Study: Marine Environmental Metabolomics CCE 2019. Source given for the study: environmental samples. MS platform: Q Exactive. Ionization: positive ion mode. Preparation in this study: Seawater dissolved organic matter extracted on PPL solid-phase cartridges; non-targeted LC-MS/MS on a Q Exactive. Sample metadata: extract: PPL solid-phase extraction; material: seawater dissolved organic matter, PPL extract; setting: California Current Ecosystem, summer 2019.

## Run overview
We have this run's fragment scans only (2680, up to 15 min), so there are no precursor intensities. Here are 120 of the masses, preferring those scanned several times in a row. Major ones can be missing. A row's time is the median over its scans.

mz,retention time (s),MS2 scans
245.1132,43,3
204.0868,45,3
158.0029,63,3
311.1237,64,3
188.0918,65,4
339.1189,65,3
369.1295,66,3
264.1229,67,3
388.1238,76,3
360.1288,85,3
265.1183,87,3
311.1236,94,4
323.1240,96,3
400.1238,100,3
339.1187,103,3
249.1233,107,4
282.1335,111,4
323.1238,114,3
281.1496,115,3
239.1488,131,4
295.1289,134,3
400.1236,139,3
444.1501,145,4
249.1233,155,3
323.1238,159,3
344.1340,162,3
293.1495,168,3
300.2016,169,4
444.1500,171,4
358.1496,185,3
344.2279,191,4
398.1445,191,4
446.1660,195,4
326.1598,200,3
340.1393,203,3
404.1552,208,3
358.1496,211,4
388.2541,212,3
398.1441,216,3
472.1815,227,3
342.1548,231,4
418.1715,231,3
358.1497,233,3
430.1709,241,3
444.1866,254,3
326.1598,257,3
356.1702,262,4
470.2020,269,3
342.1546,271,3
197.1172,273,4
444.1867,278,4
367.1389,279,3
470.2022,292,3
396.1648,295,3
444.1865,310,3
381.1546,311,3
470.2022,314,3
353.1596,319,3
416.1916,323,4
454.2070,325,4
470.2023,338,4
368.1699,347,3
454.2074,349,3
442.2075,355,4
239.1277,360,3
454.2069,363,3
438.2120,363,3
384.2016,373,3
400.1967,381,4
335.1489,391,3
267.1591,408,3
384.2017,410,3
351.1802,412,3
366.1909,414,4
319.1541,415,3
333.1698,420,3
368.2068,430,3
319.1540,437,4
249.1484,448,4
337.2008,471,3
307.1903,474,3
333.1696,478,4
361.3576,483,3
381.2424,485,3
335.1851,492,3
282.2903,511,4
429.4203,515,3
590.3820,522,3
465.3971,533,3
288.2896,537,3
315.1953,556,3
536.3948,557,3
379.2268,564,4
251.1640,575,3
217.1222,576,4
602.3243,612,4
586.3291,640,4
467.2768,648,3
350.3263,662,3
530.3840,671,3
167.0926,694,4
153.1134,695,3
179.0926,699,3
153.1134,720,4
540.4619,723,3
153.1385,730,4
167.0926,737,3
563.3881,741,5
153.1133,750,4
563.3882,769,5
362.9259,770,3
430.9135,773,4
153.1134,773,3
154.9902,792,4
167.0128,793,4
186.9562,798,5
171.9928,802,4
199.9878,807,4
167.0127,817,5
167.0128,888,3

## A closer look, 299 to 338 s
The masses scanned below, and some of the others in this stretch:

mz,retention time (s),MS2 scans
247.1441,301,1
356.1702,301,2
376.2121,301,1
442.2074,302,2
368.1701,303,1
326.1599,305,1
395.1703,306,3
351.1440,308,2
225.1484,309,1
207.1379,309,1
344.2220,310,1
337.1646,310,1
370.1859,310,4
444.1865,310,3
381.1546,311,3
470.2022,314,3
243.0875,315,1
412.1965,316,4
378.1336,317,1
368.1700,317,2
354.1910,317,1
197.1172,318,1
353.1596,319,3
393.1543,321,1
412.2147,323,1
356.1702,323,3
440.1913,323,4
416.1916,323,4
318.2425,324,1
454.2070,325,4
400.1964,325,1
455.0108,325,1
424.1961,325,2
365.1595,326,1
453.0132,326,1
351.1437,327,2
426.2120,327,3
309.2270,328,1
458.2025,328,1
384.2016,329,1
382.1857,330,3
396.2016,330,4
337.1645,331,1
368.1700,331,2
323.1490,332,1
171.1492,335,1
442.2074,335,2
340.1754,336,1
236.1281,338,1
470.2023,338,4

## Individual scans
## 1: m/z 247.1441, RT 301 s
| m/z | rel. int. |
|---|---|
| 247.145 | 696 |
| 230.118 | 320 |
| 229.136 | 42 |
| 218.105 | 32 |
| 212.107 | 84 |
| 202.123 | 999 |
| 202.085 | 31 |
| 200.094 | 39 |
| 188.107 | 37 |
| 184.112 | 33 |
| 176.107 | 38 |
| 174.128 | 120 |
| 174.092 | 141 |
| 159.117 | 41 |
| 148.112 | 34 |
The ion is C14H19N2O2+.
Annotated peaks: 247.145: precursor; 230.118: C14H16NO2+ loss of NH3; 212.107: C14H14NO+ loss of H2O + NH3; 202.123: C13H16NO+ loss of CH3NO; 174.128: C12H16N+ loss of C2H3NO2; 174.092: C11H12NO+ loss of C3H7NO; 159.117: C12H15+ loss of C2H4N2O2

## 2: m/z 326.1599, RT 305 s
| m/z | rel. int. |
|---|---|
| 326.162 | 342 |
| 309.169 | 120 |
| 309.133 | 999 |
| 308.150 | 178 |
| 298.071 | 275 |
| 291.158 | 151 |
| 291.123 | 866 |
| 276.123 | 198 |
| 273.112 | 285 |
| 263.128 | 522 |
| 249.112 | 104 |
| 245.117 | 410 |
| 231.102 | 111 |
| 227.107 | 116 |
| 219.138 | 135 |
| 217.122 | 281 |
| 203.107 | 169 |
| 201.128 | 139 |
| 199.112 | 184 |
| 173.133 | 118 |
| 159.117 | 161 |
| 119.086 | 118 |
The ion is C16H24NO6+.
Annotated peaks: 326.162: precursor; 309.133: C16H21O6+ loss of NH3; 308.150: C16H22NO5+ loss of H2O; 291.123: C16H19O5+ loss of H2O + NH3; 276.123: C15H18NO4+; 273.112: C16H17O4+ loss of 2 H2O + NH3; 263.128: C15H19O4+ loss of CH5NO2; 245.117: C15H17O3+; 231.102: C14H15O3+; 227.107: C15H15O2+; 219.138: C14H19O2+; 217.122: C14H17O2+; 203.107: C13H15O2+; 201.128: C14H17O+; 199.112: C14H15O+; 173.133: C13H17+; 159.117: C12H15+; 119.086: C9H11+

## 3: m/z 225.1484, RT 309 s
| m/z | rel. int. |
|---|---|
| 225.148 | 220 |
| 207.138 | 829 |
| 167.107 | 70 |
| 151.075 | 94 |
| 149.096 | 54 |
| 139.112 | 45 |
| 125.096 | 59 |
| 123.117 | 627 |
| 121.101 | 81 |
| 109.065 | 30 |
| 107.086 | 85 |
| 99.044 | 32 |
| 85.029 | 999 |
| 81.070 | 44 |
C13H21O3+; most likely C13H20O3 as [M+H]+. No structure assigned.
Annotated peaks: 225.148: precursor; 207.138: C13H19O2+ loss of H2O; 167.107: C10H15O2+ loss of C3H6O; 151.075: C9H11O2+ loss of C4H10O; 149.096: C10H13O+ loss of C3H8O2; 139.112: C9H15O+ loss of C4H6O2; 125.096: C8H13O+; 123.117: C9H15+; 107.086: C8H11+; 85.029: C4H5O2+; 81.070: C6H9+

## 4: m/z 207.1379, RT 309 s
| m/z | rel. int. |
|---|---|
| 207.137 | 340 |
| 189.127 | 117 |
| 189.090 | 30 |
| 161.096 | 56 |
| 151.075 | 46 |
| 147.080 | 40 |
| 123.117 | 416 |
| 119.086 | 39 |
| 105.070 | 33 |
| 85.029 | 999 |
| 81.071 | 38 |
Elutes with scan 3, and together they fit one molecule, C13H20O3, as [M+H]+ there and [M+H-H2O]+ here. So this ion is probably C13H19O2+.
Annotated peaks: 207.137: precursor; 189.127: C13H17O+ loss of H2O; 161.096: C11H13O+ loss of C2H6O; 151.075: C9H11O2+ loss of C4H8; 147.080: C10H11O+ loss of C3H8O; 123.117: C9H15+ loss of C4H4O2; 85.029: C4H5O2+

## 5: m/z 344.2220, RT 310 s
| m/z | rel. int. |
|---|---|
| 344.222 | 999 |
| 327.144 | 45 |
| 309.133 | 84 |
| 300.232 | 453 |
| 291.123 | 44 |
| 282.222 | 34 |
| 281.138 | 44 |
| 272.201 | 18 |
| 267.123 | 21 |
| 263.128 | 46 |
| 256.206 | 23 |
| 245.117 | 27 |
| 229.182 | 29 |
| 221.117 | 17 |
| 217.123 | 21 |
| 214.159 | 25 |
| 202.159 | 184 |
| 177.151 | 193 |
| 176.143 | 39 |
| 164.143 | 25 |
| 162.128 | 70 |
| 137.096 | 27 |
The ion is C21H30NO3+.
Annotated peaks: 344.222: precursor; 300.232: C20H30NO+ loss of CO2; 282.222: C20H28N+ loss of CH2O3; 256.206: C18H26N+ loss of C3H4O3; 245.117: C15H17O3+ loss of C6H13N; 217.123: C14H17O2+; 214.159: C15H20N+; 202.159: C14H20N+; 177.151: C12H19N+•; 176.143: C12H18N+; 164.143: C11H18N+; 162.128: C11H16N+; 137.096: C9H13O+

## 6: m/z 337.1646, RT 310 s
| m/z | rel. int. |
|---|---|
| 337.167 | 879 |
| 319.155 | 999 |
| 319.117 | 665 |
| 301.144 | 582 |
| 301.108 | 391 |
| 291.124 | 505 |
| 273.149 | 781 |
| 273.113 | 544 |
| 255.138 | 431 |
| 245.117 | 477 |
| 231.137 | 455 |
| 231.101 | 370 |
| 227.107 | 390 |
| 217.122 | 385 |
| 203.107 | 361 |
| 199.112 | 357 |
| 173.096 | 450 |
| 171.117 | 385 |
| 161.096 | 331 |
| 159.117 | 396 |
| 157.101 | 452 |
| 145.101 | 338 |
C18H25O6+; most likely C18H24O6 as [M+H]+. No structure assigned.
Annotated peaks: 337.167: precursor; 319.155: C18H23O5+ loss of H2O; 301.144: C18H21O4+ loss of 2 H2O; 291.124: C16H19O5+ loss of C2H6O; 273.149: C17H21O3+ loss of CH2O2 + H2O; 273.113: C16H17O4+; 255.138: C17H19O2+; 245.117: C15H17O3+ loss of C3H8O3; 231.101: C14H15O3+; 227.107: C15H15O2+; 217.122: C14H17O2+; 203.107: C13H15O2+; 199.112: C14H15O+; 173.096: C12H13O+; 171.117: C13H15+; 161.096: C11H13O+; 159.117: C12H15+; 157.101: C12H13+

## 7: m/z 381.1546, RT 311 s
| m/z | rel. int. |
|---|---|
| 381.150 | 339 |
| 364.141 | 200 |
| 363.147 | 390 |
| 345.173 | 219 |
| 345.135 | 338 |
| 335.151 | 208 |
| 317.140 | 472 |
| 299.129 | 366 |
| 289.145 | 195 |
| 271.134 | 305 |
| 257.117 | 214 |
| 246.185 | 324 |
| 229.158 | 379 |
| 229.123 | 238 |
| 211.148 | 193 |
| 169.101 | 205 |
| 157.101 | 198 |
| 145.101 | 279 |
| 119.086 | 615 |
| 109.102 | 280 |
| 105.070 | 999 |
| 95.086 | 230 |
The ion is C19H25O8+.
Annotated peaks: 345.135: C19H21O6+ loss of 2 H2O; 317.140: C18H21O5+ loss of CH2O2 + H2O; 299.129: C18H19O4+; 289.145: C17H21O4+ loss of C2H4O4; 271.134: C17H19O3+; 257.117: C16H17O3+; 229.158: C16H21O+; 229.123: C15H17O2+; 211.148: C16H19+; 169.101: C13H13+; 157.101: C12H13+; 119.086: C9H11+; 109.102: C8H13+; 105.070: C8H9+; 95.086: C7H11+

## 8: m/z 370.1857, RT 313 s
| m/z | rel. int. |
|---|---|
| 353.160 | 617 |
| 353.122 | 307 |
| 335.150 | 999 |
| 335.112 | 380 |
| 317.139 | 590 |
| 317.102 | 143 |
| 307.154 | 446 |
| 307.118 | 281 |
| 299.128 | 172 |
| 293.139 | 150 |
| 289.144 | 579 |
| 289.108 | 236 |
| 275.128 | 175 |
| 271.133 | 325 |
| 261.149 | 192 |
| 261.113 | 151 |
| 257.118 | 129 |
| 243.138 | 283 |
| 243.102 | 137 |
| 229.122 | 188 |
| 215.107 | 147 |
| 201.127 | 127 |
C18H28NO7+; most likely C18H24O7 as [M+NH4]+. No structure assigned.
Annotated peaks: 353.160: C18H25O7+ loss of NH3; 335.150: C18H23O6+ loss of H2O + NH3; 317.139: C18H21O5+ loss of 2 H2O + NH3; 307.154: C17H23O5+ loss of CH5NO2; 307.118: C16H19O6+; 299.128: C18H19O4+; 293.139: C16H21O5+ loss of C2H7NO2; 289.144: C17H21O4+; 289.108: C16H17O5+; 275.128: C16H19O4+; 271.133: C17H19O3+; 261.149: C16H21O3+; 261.113: C15H17O4+; 257.118: C16H17O3+; 243.138: C16H19O2+; 243.102: C15H15O3+; 229.122: C15H17O2+; 201.127: C14H17O+

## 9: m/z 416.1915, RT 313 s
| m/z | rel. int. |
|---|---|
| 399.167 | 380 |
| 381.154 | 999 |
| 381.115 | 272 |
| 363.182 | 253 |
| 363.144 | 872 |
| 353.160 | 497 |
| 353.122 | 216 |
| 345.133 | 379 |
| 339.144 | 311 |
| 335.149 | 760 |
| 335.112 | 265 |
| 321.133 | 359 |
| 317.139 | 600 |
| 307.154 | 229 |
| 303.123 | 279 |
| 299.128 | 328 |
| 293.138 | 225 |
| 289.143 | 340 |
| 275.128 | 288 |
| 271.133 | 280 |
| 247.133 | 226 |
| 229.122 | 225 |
C19H30NO9+; most likely C19H26O9 as [M+NH4]+. No structure assigned.
Annotated peaks: 399.167: C19H27O9+ loss of NH3; 381.154: C19H25O8+ loss of H2O + NH3; 363.144: C19H23O7+ loss of 2 H2O + NH3; 353.160: C18H25O7+ loss of CH5NO2; 345.133: C19H21O6+; 339.144: C17H23O7+ loss of C2H7NO2; 335.149: C18H23O6+; 321.133: C17H21O6+; 317.139: C18H21O5+; 307.154: C17H23O5+; 303.123: C17H19O5+; 299.128: C18H19O4+; 293.138: C16H21O5+; 289.143: C17H21O4+; 275.128: C16H19O4+; 271.133: C17H19O3+; 247.133: C15H19O3+

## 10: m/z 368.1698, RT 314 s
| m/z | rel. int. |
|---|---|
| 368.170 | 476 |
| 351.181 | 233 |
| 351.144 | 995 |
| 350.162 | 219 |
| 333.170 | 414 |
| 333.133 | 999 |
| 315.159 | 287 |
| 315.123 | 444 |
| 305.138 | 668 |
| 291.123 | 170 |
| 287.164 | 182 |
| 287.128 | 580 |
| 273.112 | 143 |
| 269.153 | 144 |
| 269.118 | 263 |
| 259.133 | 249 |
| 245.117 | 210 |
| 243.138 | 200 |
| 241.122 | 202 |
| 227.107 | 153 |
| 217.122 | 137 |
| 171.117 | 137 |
C18H26NO7+; most likely C18H22O7 as [M+NH4]+. No structure assigned.
Annotated peaks: 368.170: precursor; 351.144: C18H23O7+ loss of NH3; 333.133: C18H21O6+ loss of H2O + NH3; 315.123: C18H19O5+ loss of 2 H2O + NH3; 291.123: C16H19O5+ loss of C2H7NO2; 287.128: C17H19O4+; 273.112: C16H17O4+; 269.118: C17H17O3+; 259.133: C16H19O3+; 245.117: C15H17O3+; 243.138: C16H19O2+; 241.122: C16H17O2+; 227.107: C15H15O2+; 171.117: C13H15+

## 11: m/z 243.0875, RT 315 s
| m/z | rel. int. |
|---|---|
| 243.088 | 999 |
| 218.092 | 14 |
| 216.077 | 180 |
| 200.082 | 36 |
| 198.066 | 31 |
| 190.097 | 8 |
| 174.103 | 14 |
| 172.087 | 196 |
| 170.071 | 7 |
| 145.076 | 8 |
[M+H]+ of lumichrome (C12H10N4O2); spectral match. Cc1cc2nc3nc(O)nc(O)c3nc2cc1C.
Annotated peaks: 243.088: precursor; 216.077: C11H10N3O2+ loss of HCN; 200.082: C11H10N3O+ loss of HNCO; 198.066: C11H8N3O+ loss of CH3NO; 172.087: C10H10N3+ loss of C2HNO2

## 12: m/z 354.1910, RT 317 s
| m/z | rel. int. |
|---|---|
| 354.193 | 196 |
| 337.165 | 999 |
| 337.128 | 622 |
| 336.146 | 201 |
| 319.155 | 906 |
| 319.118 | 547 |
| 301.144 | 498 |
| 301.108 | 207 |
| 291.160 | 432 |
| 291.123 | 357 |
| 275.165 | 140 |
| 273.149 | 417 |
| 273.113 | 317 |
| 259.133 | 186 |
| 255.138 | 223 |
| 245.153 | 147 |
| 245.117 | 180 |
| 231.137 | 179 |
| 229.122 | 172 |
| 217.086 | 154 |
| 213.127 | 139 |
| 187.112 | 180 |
C18H28NO6+; most likely C18H24O6 as [M+NH4]+. No structure assigned.
Annotated peaks: 354.193: precursor; 337.165: C18H25O6+ loss of NH3; 319.155: C18H23O5+ loss of H2O + NH3; 301.144: C18H21O4+ loss of 2 H2O + NH3; 291.160: C17H23O4+ loss of CH5NO2; 291.123: C16H19O5+; 275.165: C17H23O3+ loss of CH5NO3; 273.149: C17H21O3+; 273.113: C16H17O4+; 255.138: C17H19O2+; 245.117: C15H17O3+; 229.122: C15H17O2+; 213.127: C15H17O+; 187.112: C13H15O+

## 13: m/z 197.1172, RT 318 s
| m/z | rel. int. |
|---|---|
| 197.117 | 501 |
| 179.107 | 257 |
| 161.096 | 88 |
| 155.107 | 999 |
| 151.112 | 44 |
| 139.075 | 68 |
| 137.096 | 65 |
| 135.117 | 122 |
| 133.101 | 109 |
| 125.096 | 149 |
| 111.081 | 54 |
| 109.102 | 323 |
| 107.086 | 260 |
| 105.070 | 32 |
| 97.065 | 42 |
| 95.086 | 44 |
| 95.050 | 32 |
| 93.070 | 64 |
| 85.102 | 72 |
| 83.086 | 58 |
The ion is C11H17O3+.
Annotated peaks: 197.117: precursor; 179.107: C11H15O2+ loss of H2O; 161.096: C11H13O+ loss of 2 H2O; 155.107: C9H15O2+ loss of C2H2O; 151.112: C10H15O+ loss of CH2O2; 139.075: C8H11O2+ loss of C3H6O; 137.096: C9H13O+ loss of C2H4O2; 135.117: C10H15+ loss of CH2O3; 125.096: C8H13O+ loss of C3H4O2; 111.081: C7H11O+ loss of C4H6O2; 109.102: C8H13+ loss of C3H4O3; 107.086: C8H11+ loss of C3H6O3; 97.065: C6H9O+; 95.086: C7H11+; 93.070: C7H9+; 85.102: C6H13+; 83.086: C6H11+

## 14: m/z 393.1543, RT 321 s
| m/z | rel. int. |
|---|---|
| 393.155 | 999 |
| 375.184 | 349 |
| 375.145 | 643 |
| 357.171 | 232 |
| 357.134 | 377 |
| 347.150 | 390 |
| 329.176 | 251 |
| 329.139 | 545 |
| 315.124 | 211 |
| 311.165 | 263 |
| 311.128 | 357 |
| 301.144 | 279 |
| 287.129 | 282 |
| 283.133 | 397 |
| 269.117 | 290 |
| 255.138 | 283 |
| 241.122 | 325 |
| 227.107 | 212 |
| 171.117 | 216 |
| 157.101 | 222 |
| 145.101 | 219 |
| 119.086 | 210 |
The ion is C20H25O8+.
Annotated peaks: 393.155: precursor; 375.145: C20H23O7+ loss of H2O; 357.134: C20H21O6+ loss of 2 H2O; 347.150: C19H23O6+ loss of CH2O2; 329.139: C19H21O5+ loss of CH2O2 + H2O; 315.124: C18H19O5+ loss of C2H6O3; 311.128: C19H19O4+; 301.144: C18H21O4+ loss of C2H4O4; 287.129: C17H19O4+; 283.133: C18H19O3+; 269.117: C17H17O3+; 255.138: C17H19O2+; 241.122: C16H17O2+; 227.107: C15H15O2+; 171.117: C13H15+; 157.101: C12H13+; 119.086: C9H11+

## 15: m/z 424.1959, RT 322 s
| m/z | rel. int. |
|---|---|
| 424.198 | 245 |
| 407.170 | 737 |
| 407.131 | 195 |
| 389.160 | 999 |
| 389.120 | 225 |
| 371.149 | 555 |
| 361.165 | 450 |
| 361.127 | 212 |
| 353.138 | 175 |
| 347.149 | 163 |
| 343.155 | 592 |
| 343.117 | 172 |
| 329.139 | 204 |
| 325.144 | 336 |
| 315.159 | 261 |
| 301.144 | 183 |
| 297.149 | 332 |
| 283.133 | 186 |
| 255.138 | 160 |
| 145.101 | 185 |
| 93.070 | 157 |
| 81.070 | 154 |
C21H30NO8+; most likely C21H26O8 as [M+NH4]+. No structure assigned.
Annotated peaks: 424.198: precursor; 407.170: C21H27O8+ loss of NH3; 389.160: C21H25O7+ loss of H2O + NH3; 371.149: C21H23O6+ loss of 2 H2O + NH3; 361.165: C20H25O6+ loss of CH5NO2; 347.149: C19H23O6+ loss of C2H7NO2; 343.155: C20H23O5+; 329.139: C19H21O5+; 325.144: C20H21O4+; 315.159: C19H23O4+; 301.144: C18H21O4+; 297.149: C19H21O3+; 283.133: C18H19O3+; 255.138: C17H19O2+; 93.070: C7H9+; 81.070: C6H9+

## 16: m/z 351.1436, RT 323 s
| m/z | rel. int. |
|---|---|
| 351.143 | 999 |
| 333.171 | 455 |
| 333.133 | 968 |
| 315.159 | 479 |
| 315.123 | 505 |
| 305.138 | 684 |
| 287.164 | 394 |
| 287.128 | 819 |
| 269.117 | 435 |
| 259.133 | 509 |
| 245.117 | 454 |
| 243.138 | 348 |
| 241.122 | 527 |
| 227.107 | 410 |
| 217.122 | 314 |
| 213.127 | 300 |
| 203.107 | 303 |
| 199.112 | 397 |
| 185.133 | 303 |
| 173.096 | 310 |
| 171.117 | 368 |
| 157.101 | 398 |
The ion is best explained as C18H23O7+.
Annotated peaks: 351.143: precursor; 333.133: C18H21O6+ loss of H2O; 315.123: C18H19O5+ loss of 2 H2O; 305.138: C17H21O5+ loss of CH2O2; 287.128: C17H19O4+ loss of CH2O2 + H2O; 269.117: C17H17O3+; 259.133: C16H19O3+ loss of C2H4O4; 245.117: C15H17O3+; 243.138: C16H19O2+; 241.122: C16H17O2+; 227.107: C15H15O2+; 217.122: C14H17O2+; 213.127: C15H17O+; 203.107: C13H15O2+; 199.112: C14H15O+; 185.133: C14H17+; 173.096: C12H13O+; 171.117: C13H15+; 157.101: C12H13+

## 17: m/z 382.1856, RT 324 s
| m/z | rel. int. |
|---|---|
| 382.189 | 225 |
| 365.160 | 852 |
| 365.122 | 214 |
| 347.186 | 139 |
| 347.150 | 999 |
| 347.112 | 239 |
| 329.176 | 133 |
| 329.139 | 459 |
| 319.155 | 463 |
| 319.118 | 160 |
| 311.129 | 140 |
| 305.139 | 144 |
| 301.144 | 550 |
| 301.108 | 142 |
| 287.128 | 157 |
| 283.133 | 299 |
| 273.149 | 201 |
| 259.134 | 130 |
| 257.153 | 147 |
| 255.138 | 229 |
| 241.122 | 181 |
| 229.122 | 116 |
C19H28NO7+; most likely C19H24O7 as [M+NH4]+. No structure assigned.
Annotated peaks: 382.189: precursor; 365.160: C19H25O7+ loss of NH3; 347.150: C19H23O6+ loss of H2O + NH3; 329.139: C19H21O5+ loss of 2 H2O + NH3; 319.155: C18H23O5+ loss of CH5NO2; 319.118: C17H19O6+; 311.129: C19H19O4+; 305.139: C17H21O5+ loss of C2H7NO2; 301.144: C18H21O4+; 301.108: C17H17O5+; 287.128: C17H19O4+; 283.133: C18H19O3+; 273.149: C17H21O3+; 259.134: C16H19O3+; 255.138: C17H19O2+; 241.122: C16H17O2+; 229.122: C15H17O2+

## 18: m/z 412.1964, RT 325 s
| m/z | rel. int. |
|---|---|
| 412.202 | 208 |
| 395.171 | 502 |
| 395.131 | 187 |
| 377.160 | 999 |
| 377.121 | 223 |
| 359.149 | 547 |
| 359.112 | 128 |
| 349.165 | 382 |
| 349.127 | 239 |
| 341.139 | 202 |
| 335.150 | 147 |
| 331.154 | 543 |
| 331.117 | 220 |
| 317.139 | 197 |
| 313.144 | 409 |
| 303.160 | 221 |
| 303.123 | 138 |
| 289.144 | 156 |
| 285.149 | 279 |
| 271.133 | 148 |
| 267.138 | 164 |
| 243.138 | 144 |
C20H30NO8+; most likely C20H26O8 as [M+NH4]+. No structure assigned.
Annotated peaks: 412.202: precursor; 395.171: C20H27O8+ loss of NH3; 377.160: C20H25O7+ loss of H2O + NH3; 359.149: C20H23O6+ loss of 2 H2O + NH3; 349.165: C19H25O6+ loss of CH5NO2; 341.139: C20H21O5+; 335.150: C18H23O6+ loss of C2H7NO2; 331.154: C19H23O5+; 317.139: C18H21O5+; 313.144: C19H21O4+; 303.160: C18H23O4+; 303.123: C17H19O5+; 289.144: C17H21O4+; 285.149: C18H21O3+; 271.133: C17H19O3+; 267.138: C18H19O2+; 243.138: C16H19O2+

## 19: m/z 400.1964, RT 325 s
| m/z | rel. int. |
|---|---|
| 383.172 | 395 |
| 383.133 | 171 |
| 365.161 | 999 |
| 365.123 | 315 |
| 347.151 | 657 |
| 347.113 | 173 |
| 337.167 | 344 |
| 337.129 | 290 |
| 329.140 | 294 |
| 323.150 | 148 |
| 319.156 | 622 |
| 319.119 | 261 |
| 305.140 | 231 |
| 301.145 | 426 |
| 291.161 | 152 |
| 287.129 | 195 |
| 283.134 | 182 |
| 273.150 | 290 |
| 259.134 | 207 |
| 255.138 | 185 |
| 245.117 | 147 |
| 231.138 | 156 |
C19H30NO8+; most likely C19H26O8 as [M+NH4]+. No structure assigned.
Annotated peaks: 383.172: C19H27O8+ loss of NH3; 365.161: C19H25O7+ loss of H2O + NH3; 347.151: C19H23O6+ loss of 2 H2O + NH3; 337.167: C18H25O6+ loss of CH5NO2; 337.129: C17H21O7+; 329.140: C19H21O5+; 323.150: C17H23O6+ loss of C2H7NO2; 319.156: C18H23O5+; 319.119: C17H19O6+; 305.140: C17H21O5+; 301.145: C18H21O4+; 291.161: C17H23O4+; 287.129: C17H19O4+; 283.134: C18H19O3+; 273.150: C17H21O3+; 259.134: C16H19O3+; 255.138: C17H19O2+; 231.138: C15H19O2+

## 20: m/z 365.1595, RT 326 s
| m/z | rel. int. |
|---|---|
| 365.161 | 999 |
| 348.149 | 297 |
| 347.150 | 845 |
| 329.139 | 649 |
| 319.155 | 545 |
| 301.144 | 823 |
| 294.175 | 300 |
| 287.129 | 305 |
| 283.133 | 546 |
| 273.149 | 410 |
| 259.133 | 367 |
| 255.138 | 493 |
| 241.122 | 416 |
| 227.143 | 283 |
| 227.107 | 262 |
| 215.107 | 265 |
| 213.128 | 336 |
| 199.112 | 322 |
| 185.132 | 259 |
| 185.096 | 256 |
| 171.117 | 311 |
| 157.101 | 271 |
The ion is C19H25O7+.
Annotated peaks: 365.161: precursor; 347.150: C19H23O6+ loss of H2O; 329.139: C19H21O5+ loss of 2 H2O; 319.155: C18H23O5+ loss of CH2O2; 301.144: C18H21O4+ loss of CH2O2 + H2O; 287.129: C17H19O4+ loss of C2H6O3; 283.133: C18H19O3+; 273.149: C17H21O3+ loss of C2H4O4; 259.133: C16H19O3+; 241.122: C16H17O2+; 227.107: C15H15O2+; 215.107: C14H15O2+; 213.128: C15H17O+; 199.112: C14H15O+; 185.132: C14H17+; 185.096: C13H13O+; 171.117: C13H15+; 157.101: C12H13+

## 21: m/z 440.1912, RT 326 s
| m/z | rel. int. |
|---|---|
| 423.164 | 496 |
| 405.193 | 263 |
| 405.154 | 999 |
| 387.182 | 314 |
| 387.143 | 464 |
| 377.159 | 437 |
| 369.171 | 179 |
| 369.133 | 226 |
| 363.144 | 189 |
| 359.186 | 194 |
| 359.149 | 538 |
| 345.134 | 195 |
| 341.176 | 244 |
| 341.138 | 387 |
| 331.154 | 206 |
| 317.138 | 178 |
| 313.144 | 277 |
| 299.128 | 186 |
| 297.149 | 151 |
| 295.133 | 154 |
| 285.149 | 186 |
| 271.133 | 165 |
C21H30NO9+; most likely C21H26O9 as [M+NH4]+. No structure assigned.
Annotated peaks: 405.154: C21H25O8+ loss of H2O + NH3; 363.144: C19H23O7+ loss of C2H7NO2; 359.149: C20H23O6+; 345.134: C19H21O6+; 341.138: C20H21O5+; 331.154: C19H23O5+; 317.138: C18H21O5+; 313.144: C19H21O4+; 299.128: C18H19O4+; 297.149: C19H21O3+; 295.133: C19H19O3+; 285.149: C18H21O3+; 271.133: C17H19O3+

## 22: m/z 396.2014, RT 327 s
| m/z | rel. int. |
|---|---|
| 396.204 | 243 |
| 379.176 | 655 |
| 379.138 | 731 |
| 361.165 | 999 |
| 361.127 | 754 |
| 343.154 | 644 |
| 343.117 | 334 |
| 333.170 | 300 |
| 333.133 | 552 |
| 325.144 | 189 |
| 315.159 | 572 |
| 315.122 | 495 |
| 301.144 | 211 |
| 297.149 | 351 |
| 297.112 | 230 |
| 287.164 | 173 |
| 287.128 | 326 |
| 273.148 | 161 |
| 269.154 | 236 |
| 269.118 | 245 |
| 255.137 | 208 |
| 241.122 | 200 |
C20H30NO7+; most likely C20H26O7 as [M+NH4]+. No structure assigned.
Annotated peaks: 396.204: precursor; 379.176: C20H27O7+ loss of NH3; 361.165: C20H25O6+ loss of H2O + NH3; 343.154: C20H23O5+ loss of 2 H2O + NH3; 333.170: C19H25O5+ loss of CH5NO2; 325.144: C20H21O4+; 315.159: C19H23O4+; 301.144: C18H21O4+; 297.149: C19H21O3+; 297.112: C18H17O4+; 287.128: C17H19O4+; 273.148: C17H21O3+; 269.154: C18H21O2+; 269.118: C17H17O3+

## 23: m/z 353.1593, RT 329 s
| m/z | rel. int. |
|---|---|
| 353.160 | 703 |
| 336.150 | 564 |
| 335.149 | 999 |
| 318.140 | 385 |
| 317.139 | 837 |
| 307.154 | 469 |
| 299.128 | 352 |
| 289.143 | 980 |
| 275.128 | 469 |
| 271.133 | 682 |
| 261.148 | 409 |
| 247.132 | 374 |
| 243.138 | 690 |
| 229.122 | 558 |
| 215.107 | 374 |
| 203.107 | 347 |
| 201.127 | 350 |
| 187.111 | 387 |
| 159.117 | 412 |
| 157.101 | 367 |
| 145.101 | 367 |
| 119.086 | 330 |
Precursor ion composition C18H25O7+; no structure assigned.
Annotated peaks: 353.160: precursor; 335.149: C18H23O6+ loss of H2O; 317.139: C18H21O5+ loss of 2 H2O; 307.154: C17H23O5+ loss of CH2O2; 299.128: C18H19O4+ loss of 3 H2O; 289.143: C17H21O4+ loss of CH2O2 + H2O; 275.128: C16H19O4+ loss of C2H6O3; 271.133: C17H19O3+; 261.148: C16H21O3+ loss of C2H4O4; 229.122: C15H17O2+; 215.107: C14H15O2+; 203.107: C13H15O2+; 201.127: C14H17O+; 187.111: C13H15O+; 159.117: C12H15+; 157.101: C12H13+; 119.086: C9H11+

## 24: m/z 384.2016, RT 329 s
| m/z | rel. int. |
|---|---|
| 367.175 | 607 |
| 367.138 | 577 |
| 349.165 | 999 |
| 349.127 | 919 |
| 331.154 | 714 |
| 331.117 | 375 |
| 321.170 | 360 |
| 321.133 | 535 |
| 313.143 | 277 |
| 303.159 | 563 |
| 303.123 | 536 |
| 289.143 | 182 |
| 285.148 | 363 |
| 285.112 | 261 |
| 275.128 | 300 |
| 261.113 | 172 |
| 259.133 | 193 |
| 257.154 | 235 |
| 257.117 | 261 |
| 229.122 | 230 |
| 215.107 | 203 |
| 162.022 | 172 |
C19H30NO7+; most likely C19H26O7 as [M+NH4]+. No structure assigned.
Annotated peaks: 367.175: C19H27O7+ loss of NH3; 349.165: C19H25O6+ loss of H2O + NH3; 331.154: C19H23O5+ loss of 2 H2O + NH3; 321.170: C18H25O5+ loss of CH5NO2; 303.159: C18H23O4+; 303.123: C17H19O5+; 285.148: C18H21O3+; 285.112: C17H17O4+; 275.128: C16H19O4+; 259.133: C16H19O3+; 257.154: C17H21O2+; 257.117: C16H17O3+

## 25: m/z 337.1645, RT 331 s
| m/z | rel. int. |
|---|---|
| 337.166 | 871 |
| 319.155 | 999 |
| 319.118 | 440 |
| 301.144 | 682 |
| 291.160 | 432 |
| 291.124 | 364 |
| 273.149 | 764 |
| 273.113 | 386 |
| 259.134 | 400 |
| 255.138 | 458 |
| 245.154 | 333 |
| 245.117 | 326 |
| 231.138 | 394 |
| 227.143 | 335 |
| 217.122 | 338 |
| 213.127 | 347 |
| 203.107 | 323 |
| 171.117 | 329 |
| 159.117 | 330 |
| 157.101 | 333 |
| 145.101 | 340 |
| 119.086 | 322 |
C18H25O6+; most likely C18H24O6 as [M+H]+. No structure assigned.
Annotated peaks: 337.166: precursor; 319.155: C18H23O5+ loss of H2O; 301.144: C18H21O4+ loss of 2 H2O; 291.160: C17H23O4+ loss of CH2O2; 291.124: C16H19O5+ loss of C2H6O; 273.149: C17H21O3+ loss of CH2O2 + H2O; 273.113: C16H17O4+; 259.134: C16H19O3+ loss of C2H6O3; 255.138: C17H19O2+; 245.154: C16H21O2+ loss of C2H4O4; 231.138: C15H19O2+; 227.143: C16H19O+; 217.122: C14H17O2+; 213.127: C15H17O+; 203.107: C13H15O2+; 171.117: C13H15+; 159.117: C12H15+; 157.101: C12H13+; 119.086: C9H11+

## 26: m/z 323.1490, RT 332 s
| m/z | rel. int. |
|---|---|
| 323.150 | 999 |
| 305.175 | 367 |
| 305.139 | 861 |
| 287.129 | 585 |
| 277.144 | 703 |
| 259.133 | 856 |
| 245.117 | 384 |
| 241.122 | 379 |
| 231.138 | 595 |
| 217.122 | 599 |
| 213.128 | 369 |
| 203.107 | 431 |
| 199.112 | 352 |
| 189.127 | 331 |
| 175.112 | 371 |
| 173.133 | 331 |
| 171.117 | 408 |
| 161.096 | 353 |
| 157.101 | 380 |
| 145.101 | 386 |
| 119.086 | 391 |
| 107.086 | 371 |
C17H23O6+; most likely C17H22O6 as [M+H]+. No structure assigned.
Annotated peaks: 323.150: precursor; 305.139: C17H21O5+ loss of H2O; 287.129: C17H19O4+ loss of 2 H2O; 277.144: C16H21O4+ loss of CH2O2; 259.133: C16H19O3+ loss of CH2O2 + H2O; 245.117: C15H17O3+ loss of C2H6O3; 241.122: C16H17O2+; 231.138: C15H19O2+ loss of C2H4O4; 217.122: C14H17O2+; 213.128: C15H17O+; 203.107: C13H15O2+; 199.112: C14H15O+; 189.127: C13H17O+; 175.112: C12H15O+; 173.133: C13H17+; 171.117: C13H15+; 161.096: C11H13O+; 157.101: C12H13+; 119.086: C9H11+; 107.086: C8H11+

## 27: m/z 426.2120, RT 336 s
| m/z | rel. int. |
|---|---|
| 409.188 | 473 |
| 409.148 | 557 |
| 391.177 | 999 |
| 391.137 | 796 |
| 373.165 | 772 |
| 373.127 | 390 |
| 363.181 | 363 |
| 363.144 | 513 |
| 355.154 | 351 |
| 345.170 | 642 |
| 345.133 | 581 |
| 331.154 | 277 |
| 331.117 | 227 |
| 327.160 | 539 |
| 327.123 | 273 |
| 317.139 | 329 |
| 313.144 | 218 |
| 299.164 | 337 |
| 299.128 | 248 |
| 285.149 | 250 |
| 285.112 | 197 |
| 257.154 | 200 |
C21H32NO8+; most likely C21H28O8 as [M+NH4]+. No structure assigned.
Annotated peaks: 409.188: C21H29O8+ loss of NH3; 391.177: C21H27O7+ loss of H2O + NH3; 373.165: C21H25O6+ loss of 2 H2O + NH3; 363.181: C20H27O6+ loss of CH5NO2; 355.154: C21H23O5+; 345.170: C20H25O5+; 331.154: C19H23O5+; 327.160: C20H23O4+; 327.123: C19H19O5+; 317.139: C18H21O5+; 313.144: C19H21O4+; 299.164: C19H23O3+; 299.128: C18H19O4+; 285.149: C18H21O3+; 257.154: C17H21O2+

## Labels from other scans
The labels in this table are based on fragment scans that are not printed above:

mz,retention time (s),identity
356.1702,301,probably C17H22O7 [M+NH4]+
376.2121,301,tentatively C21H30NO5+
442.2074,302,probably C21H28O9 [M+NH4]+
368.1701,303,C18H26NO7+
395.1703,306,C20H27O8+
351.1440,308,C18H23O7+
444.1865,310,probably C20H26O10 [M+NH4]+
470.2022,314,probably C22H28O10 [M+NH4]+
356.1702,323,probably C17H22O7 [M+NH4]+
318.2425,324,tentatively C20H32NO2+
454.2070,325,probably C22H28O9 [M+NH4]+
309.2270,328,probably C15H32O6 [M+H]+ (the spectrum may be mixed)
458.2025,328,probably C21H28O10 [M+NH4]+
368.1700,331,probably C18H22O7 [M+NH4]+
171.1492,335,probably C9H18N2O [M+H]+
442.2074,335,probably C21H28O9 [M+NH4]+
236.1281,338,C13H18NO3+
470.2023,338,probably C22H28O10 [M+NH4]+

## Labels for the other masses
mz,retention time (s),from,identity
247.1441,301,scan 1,C14H19N2O2+
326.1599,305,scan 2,C16H24NO6+
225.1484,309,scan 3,probably C13H20O3 [M+H]+
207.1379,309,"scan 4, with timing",probably [M+H-H2O]+ of the molecule that gives 225.1484 (C13H20O3)
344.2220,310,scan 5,C21H30NO3+
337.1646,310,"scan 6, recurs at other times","probably C18H24O6 [M+H]+ (perhaps background, or a peak's tail)"
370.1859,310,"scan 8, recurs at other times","probably C18H24O7 [M+NH4]+ (perhaps background, or a peak's tail)"
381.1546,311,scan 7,C19H25O8+
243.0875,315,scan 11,"putatively lumichrome, C12H10N4O2 [M+H]+"
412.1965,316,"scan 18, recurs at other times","probably C20H26O8 [M+NH4]+ (perhaps background, or a peak's tail)"
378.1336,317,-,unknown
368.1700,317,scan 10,probably C18H22O7 [M+NH4]+
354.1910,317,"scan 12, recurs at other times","probably C18H24O6 [M+NH4]+ (perhaps background, or a peak's tail)"
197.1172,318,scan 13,C11H17O3+
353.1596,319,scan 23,C18H25O7+
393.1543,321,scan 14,C20H25O8+
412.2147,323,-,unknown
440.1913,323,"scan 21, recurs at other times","probably C21H26O9 [M+NH4]+ (perhaps background, or a peak's tail)"
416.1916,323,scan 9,probably C19H26O9 [M+NH4]+
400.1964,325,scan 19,probably C19H26O8 [M+NH4]+
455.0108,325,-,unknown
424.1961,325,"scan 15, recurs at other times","probably C21H26O8 [M+NH4]+ (perhaps background, or a peak's tail)"
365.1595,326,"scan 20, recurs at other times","C19H25O7+ (perhaps background, or a peak's tail)"
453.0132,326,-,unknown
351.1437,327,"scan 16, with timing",probably [M+H]+ of the molecule that gives 368.1700 (C18H22O7)
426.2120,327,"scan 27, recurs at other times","probably C21H28O8 [M+NH4]+ (perhaps background, or a peak's tail)"
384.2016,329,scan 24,probably C19H26O7 [M+NH4]+
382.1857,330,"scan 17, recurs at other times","probably C19H24O7 [M+NH4]+ (perhaps background, or a peak's tail)"
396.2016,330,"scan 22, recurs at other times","probably C20H26O7 [M+NH4]+ (perhaps background, or a peak's tail)"
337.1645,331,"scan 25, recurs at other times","probably C18H24O6 [M+H]+ (perhaps background, or a peak's tail)"
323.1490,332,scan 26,probably C17H22O6 [M+H]+
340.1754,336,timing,probably [M+NH4]+ of the molecule that gives 323.1490 (C17H22O6)

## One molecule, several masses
- At 309 s, 2 masses probably come from one molecule, C13H20O3: 225.1484 [M+H]+ and 207.1379 [M+H-H2O]+.
- At 331 s, 2 masses probably come from one molecule, C18H22O7: 368.1700 [M+NH4]+ and 351.1437 [M+H]+.
- At 332 s, 2 masses probably come from one molecule, C17H22O6: 323.1490 [M+H]+ and 340.1754 [M+NH4]+.